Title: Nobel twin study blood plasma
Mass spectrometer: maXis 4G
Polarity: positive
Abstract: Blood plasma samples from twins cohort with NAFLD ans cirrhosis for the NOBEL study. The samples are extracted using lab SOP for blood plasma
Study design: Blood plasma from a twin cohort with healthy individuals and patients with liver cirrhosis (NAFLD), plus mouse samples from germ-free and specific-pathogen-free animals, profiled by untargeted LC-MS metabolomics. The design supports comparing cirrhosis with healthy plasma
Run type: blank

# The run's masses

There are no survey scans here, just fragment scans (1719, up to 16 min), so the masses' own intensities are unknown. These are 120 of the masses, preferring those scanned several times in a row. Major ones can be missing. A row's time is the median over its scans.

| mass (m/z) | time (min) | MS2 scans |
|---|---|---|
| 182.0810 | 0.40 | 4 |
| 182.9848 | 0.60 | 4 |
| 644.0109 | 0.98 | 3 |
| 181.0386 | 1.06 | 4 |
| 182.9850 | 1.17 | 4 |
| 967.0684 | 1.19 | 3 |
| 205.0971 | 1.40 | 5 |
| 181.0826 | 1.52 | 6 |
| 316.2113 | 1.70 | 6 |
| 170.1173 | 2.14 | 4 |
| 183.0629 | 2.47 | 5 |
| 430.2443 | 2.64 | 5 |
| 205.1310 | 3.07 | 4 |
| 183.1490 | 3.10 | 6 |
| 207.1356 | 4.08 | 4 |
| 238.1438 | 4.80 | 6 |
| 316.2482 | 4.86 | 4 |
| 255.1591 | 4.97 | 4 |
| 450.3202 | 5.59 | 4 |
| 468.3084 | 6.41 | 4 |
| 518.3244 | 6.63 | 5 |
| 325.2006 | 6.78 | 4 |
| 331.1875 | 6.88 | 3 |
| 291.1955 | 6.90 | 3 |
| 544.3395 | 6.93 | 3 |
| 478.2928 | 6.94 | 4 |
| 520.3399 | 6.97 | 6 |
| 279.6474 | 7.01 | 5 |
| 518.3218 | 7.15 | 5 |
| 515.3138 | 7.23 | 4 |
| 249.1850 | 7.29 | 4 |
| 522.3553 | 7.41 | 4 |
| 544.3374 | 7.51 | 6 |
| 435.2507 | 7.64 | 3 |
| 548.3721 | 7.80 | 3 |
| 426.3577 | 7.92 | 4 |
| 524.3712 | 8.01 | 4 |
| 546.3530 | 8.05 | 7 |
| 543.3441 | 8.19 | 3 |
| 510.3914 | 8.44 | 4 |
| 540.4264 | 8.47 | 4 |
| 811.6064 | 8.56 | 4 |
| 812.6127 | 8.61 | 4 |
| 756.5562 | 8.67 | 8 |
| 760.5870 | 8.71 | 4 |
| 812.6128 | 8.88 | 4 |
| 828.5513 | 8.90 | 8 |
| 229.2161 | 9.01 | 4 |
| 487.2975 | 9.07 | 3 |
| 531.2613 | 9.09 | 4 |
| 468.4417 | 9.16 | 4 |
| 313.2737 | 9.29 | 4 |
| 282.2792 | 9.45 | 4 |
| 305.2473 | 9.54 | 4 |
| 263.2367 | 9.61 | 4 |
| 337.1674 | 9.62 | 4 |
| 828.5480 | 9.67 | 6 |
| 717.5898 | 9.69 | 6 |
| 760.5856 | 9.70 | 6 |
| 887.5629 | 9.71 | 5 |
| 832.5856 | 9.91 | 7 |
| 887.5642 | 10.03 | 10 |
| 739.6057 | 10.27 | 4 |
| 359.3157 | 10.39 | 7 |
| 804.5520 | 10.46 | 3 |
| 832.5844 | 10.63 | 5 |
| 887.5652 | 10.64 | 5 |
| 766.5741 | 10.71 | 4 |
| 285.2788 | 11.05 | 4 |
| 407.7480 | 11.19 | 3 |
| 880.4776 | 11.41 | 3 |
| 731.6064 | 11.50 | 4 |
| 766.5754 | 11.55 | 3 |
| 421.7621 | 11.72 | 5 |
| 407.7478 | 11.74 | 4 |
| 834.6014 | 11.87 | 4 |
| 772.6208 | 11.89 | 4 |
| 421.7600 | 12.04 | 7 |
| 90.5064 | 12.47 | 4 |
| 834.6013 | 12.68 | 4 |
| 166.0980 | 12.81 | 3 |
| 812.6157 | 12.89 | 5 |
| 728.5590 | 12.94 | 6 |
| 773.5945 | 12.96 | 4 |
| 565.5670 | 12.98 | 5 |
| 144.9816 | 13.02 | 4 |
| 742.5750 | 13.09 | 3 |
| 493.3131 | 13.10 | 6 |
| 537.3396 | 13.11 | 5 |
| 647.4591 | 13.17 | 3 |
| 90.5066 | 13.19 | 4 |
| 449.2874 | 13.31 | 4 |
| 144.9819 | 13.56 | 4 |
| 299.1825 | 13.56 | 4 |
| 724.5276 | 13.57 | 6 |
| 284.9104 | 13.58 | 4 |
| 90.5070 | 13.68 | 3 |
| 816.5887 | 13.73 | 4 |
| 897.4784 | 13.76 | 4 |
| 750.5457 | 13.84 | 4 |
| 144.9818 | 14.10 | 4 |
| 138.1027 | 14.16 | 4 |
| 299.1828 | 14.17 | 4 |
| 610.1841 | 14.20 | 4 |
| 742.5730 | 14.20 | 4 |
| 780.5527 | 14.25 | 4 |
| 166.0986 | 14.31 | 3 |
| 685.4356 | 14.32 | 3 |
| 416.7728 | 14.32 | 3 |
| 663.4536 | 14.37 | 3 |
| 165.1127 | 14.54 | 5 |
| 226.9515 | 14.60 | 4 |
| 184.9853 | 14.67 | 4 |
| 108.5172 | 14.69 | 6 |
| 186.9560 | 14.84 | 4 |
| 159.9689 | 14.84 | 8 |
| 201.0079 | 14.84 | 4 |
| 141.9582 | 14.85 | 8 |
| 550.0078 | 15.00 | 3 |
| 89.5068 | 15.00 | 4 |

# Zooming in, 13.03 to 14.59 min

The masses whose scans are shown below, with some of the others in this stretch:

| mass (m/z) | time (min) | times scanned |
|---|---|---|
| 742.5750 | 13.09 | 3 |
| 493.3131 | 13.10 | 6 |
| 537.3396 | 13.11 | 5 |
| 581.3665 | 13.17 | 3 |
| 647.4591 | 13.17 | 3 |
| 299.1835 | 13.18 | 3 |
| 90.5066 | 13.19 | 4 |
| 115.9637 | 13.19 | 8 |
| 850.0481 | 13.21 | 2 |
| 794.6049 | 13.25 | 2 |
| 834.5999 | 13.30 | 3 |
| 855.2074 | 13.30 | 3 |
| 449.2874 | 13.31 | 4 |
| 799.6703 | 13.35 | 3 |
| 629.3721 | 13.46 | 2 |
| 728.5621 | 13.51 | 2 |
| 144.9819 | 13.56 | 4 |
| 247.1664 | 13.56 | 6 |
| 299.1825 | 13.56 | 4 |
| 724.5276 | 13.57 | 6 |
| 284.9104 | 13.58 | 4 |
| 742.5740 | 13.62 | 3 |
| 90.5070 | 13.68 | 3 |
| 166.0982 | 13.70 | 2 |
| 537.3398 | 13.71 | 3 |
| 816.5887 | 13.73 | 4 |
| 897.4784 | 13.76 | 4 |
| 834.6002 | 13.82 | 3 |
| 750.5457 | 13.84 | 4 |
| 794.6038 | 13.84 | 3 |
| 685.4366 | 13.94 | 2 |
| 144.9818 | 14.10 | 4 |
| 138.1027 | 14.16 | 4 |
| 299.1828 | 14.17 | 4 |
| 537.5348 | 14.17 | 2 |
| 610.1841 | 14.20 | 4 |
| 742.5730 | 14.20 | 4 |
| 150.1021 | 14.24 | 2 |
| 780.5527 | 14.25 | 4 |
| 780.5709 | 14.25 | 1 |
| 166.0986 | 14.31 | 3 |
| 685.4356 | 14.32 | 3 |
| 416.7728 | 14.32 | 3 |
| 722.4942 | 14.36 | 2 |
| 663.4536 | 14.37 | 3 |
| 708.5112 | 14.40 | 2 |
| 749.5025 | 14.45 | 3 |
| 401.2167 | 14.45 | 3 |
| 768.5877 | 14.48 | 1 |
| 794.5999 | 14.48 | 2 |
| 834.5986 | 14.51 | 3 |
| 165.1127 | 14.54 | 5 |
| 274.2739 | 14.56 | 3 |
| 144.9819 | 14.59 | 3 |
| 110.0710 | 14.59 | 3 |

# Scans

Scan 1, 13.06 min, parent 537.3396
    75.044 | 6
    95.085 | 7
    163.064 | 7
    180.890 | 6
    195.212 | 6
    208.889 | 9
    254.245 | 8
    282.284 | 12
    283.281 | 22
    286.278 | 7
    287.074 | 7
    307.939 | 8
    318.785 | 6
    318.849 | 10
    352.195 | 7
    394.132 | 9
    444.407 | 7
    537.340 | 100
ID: Small ions: 95.085 C7H11+, 75.044 C3H7O2+.

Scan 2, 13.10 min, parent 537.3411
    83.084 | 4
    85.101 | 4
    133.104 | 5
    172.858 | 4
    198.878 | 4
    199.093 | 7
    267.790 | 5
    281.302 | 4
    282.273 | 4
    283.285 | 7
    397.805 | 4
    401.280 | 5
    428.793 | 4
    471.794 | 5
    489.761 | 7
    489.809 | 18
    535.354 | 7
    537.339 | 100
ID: Small ions: 85.101 C6H13+, 83.084 C6H11+.

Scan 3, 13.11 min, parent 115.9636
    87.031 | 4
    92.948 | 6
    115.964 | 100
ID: Reads as inorganic or metal-containing ion. This scan alone may not settle the call. Estimated probability 0.71.

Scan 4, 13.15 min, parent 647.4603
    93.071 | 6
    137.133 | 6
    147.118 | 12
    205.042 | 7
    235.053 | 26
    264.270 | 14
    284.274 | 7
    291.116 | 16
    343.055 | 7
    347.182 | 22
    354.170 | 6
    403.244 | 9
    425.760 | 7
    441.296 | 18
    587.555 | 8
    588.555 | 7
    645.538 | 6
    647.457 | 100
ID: Small ions: 137.133 C10H17+, 93.071 C7H9+.

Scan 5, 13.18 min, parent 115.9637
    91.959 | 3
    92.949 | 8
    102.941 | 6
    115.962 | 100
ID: Reads as inorganic or metal-containing ion. This scan alone may not settle the call. Estimated probability 0.78.

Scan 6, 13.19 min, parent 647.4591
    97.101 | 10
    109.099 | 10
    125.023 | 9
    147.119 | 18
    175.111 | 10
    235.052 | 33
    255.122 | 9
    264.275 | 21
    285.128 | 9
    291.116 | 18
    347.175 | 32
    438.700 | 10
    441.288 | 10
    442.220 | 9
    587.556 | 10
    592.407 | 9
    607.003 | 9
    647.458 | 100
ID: Best ion formula, uncertain: C42H64O3P+. This spectrum alone may not be enough to confirm it.

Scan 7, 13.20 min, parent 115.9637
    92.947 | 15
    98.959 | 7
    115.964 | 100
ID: Reads as inorganic or metal-containing ion. This scan alone may not settle the call. Estimated probability 0.72.

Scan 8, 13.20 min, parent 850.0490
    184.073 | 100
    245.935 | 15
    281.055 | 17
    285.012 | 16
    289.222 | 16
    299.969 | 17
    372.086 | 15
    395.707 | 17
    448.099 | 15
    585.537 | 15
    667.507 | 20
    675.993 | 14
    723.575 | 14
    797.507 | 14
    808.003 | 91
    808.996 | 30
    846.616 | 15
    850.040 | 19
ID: Losses from the precursor: C3H6 to 808.003.

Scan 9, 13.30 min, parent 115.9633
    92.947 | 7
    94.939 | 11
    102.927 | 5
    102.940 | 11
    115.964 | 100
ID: Reads as inorganic or metal-containing ion. This scan alone may not settle the call. Estimated probability 0.75.

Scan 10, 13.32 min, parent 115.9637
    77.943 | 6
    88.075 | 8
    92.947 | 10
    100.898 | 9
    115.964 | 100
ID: Reads as inorganic or metal-containing ion. This scan alone may not settle the call. Estimated probability 0.72.

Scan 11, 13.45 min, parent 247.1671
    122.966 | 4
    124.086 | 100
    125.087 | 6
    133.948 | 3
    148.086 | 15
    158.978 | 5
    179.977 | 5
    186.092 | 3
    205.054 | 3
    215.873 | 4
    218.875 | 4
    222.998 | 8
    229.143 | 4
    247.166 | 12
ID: Best ion formula, uncertain: C12H19N6+. This scan alone may not settle the call. Estimated probability 0.89.
Annotated peaks: 124.086: C6H10N3+ loss of C6H9N3; 148.086: C8H10N3+ loss of C4H9N3; 247.166: C12H19N6+ precursor

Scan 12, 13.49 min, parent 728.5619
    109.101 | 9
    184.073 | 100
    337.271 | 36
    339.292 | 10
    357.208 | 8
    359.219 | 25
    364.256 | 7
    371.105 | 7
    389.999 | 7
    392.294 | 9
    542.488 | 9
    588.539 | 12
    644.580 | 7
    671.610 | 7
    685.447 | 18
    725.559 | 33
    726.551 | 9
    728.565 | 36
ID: Best ion formula, uncertain: C41H79NO7P+. Estimated probability 0.58.
Annotated peaks: 109.101: C8H13+; 184.073: C5H15NO4P+; 337.271: C21H37O3+; 339.292: C24H37N+•; 392.294: C27H38NO+; 728.565: C41H79NO7P+ precursor

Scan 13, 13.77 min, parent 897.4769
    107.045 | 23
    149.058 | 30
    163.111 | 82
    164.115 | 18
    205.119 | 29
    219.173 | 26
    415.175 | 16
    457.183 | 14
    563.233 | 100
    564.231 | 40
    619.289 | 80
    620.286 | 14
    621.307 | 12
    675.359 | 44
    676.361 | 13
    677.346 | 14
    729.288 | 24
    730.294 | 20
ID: Best ion formula, uncertain: C53H69O12+. Estimated probability 0.57.
Ranked candidates for C53H68O12 [M+H]+: CC(C)(C)c1cc(CCC(=O)OCC(COC(=O)CCc2ccc(O)cc2)(COC(=O)CCc2ccc(O)cc2)COC(=O)CCc2cc(C(C)(C)C)c(O)c(C(C)(C)C)c2)ccc1O (in silico), p=0.14; something else, p=0.86
Annotated peaks: 163.111: C11H15O+; 219.173: C15H23O+; 415.175: C23H27O7+; 457.183: C25H29O8+; 564.231: C32H36O9+•; 619.289: C36H43O9+; 621.307: C36H45O9+; 677.346: C43H49O7+; 729.288: C41H45O12+ loss of C12H24; 730.294: C41H46O12+•

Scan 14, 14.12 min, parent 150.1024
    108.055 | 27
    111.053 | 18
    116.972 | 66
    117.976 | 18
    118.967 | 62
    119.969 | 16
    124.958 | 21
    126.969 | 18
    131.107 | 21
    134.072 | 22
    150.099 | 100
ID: Losses from the precursor: C3H6 to 108.055.

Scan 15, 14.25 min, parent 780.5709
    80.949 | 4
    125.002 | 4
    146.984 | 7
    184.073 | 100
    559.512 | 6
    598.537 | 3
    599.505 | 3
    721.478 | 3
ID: Best ion formula, uncertain: C43H84KNO6P+. This ion alone may not settle the call. Estimated probability 0.61.

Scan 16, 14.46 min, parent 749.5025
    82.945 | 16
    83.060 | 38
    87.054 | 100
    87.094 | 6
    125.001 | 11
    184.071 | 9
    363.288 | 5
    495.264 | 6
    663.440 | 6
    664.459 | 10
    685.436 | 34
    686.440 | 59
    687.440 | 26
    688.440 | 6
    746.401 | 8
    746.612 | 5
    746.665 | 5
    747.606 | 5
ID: Small ions: 87.054 C3H7N2O+, 83.060 C4H7N2+.

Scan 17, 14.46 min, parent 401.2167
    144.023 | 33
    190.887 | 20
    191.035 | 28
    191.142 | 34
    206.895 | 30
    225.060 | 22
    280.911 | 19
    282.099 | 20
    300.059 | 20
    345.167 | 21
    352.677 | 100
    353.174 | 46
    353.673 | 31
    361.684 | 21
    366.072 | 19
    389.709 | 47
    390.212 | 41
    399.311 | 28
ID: Best ion formula, uncertain: C20H33O8+. Some main peaks are unassigned, so the spectrum may be mixed.

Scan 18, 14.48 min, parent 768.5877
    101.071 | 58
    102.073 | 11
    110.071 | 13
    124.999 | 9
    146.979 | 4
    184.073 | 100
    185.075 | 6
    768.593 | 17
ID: Likely the lipid PC O-36:4 (C44H82NO7P, [M+H]+). This scan alone may not settle the call. Estimated probability 0.87.
Annotated peaks: 124.999: C2H6O4P+; 184.073: C5H15NO4P+; 768.593: C44H83NO7P+ precursor

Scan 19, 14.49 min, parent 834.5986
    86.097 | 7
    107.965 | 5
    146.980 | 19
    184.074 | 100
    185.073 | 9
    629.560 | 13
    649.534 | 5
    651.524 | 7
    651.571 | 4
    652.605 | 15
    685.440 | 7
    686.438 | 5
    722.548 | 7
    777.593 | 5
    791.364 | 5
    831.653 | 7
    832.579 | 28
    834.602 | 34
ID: Likely formula C48H84NO8P ([M+H]+, ion C48H85NO8P+). Estimated probability 0.83. Likely class: Glycerophospholipids.
Annotated peaks: 86.097: C5H12N+; 184.074: C5H15NO4P+; 722.548: C42H77NO6P+ loss of C6H8O2; 834.602: C48H85NO8P+ precursor

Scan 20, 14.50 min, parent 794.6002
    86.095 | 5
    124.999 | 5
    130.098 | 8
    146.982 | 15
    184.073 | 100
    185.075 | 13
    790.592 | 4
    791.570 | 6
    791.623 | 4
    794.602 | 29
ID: Best ion formula, uncertain: C46H85NO7P+. Estimated probability 0.63. Likely class: Glycerophospholipids.
Annotated peaks: 124.999: C2H6O4P+; 184.073: C5H15NO4P+; 794.602: C46H85NO7P+ precursor

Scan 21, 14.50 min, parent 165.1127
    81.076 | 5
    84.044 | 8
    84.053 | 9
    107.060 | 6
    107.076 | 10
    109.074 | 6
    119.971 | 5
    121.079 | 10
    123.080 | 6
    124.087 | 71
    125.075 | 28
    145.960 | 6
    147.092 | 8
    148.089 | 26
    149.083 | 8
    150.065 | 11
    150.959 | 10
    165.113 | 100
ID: Best ion formula, uncertain: C8H13N4+.

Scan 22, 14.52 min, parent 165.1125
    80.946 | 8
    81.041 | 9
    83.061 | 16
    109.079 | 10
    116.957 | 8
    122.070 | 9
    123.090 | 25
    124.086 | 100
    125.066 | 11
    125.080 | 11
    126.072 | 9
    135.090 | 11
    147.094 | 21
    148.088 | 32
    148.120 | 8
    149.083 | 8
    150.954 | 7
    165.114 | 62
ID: Ion formula C8H13N4+; adduct and structure open. This scan alone may not settle the call. Estimated probability 0.93.
Annotated peaks: 123.090: C7H11N2+ loss of CH2N2; 124.086: C6H10N3+ loss of C2H3N; 149.083: C7H9N4+ loss of CH4; 165.114: C8H13N4+ precursor

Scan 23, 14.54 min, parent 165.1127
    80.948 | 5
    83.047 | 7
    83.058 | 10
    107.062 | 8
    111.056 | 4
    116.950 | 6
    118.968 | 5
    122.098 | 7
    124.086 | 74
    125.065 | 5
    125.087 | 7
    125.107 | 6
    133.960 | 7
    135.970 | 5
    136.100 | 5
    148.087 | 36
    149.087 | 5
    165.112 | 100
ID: Ion formula C8H13N4+; adduct and structure open. This scan alone may not settle the call. Estimated probability 0.93.
Annotated peaks: 124.086: C6H10N3+ loss of C2H3N; 125.107: C7H13N2+ loss of CN2; 148.087: C8H10N3+ loss of NH3; 165.112: C8H13N4+ precursor

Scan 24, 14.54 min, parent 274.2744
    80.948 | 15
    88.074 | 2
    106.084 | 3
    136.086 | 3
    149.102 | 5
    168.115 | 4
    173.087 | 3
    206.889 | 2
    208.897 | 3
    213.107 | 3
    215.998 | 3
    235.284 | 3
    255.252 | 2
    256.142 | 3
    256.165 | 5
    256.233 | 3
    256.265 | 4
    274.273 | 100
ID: Best ion formula, uncertain: C16H36NO2+.

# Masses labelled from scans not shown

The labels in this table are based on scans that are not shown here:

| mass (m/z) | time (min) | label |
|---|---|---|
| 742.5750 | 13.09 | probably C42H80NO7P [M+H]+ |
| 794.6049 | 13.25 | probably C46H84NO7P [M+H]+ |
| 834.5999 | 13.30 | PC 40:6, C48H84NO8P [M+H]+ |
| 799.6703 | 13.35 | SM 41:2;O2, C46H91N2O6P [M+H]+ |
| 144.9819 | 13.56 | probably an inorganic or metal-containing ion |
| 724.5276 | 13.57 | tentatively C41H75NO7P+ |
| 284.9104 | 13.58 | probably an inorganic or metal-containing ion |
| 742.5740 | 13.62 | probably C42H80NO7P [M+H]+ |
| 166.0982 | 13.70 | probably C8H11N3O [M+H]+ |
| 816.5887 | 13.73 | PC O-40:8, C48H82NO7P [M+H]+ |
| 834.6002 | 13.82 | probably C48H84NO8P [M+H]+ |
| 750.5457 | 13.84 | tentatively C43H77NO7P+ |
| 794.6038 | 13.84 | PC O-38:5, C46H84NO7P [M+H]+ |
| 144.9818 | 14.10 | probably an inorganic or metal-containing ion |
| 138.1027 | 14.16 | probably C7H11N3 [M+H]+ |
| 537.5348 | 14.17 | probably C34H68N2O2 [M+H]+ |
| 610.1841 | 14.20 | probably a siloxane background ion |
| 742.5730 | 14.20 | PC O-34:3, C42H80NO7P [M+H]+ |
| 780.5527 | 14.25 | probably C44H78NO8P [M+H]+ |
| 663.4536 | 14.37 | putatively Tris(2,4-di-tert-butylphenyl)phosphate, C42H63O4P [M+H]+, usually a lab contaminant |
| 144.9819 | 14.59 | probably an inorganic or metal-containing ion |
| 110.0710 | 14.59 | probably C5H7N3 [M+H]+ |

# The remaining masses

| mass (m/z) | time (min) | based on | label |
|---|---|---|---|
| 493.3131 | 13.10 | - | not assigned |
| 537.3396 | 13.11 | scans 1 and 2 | not assigned |
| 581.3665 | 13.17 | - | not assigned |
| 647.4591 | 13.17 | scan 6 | tentatively C42H64O3P+ |
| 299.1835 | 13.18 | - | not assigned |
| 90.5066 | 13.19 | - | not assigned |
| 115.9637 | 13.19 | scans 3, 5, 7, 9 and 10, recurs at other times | probably an inorganic or metal-containing ion (perhaps background, or a peak's tail) |
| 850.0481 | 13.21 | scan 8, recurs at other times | not assigned (perhaps background, or a peak's tail) |
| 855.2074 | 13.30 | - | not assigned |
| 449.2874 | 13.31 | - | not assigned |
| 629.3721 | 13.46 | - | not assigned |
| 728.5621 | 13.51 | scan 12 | tentatively C41H79NO7P+ |
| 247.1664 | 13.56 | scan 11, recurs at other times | tentatively C12H19N6+ (perhaps background, or a peak's tail) |
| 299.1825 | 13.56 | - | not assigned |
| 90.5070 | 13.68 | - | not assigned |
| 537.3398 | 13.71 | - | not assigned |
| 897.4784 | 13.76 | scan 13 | tentatively C53H69O12+ |
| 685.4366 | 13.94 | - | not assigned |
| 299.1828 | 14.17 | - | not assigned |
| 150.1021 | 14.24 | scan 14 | not assigned |
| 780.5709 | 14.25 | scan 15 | tentatively C43H84KNO6P+ |
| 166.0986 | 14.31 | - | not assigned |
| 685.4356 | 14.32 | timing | probably [M+Na]+ of the molecule that gives 663.4536 (putatively Tris(2,4-di-tert-butylphenyl)phosphate), usually a lab contaminant |
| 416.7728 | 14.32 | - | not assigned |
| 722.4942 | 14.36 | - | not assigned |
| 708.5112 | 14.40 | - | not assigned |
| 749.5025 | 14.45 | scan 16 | not assigned |
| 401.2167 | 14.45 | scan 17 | tentatively C20H33O8+ (the spectrum may be mixed) |
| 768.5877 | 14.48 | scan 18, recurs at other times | likely PC O-36:4, C44H82NO7P [M+H]+ (perhaps background, or a peak's tail) |
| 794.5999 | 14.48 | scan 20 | tentatively C46H85NO7P+ |
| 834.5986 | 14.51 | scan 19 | probably C48H84NO8P [M+H]+ |
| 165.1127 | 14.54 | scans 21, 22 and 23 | tentatively C8H13N4+ |
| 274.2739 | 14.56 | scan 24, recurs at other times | tentatively C16H36NO2+ (perhaps background, or a peak's tail) |

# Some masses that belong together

- At 14.37 min, 2 masses probably come from one molecule, putatively Tris(2,4-di-tert-butylphenyl)phosphate (C42H63O4P), usually a lab contaminant: 663.4536 [M+H]+ and 685.4356 [M+Na]+.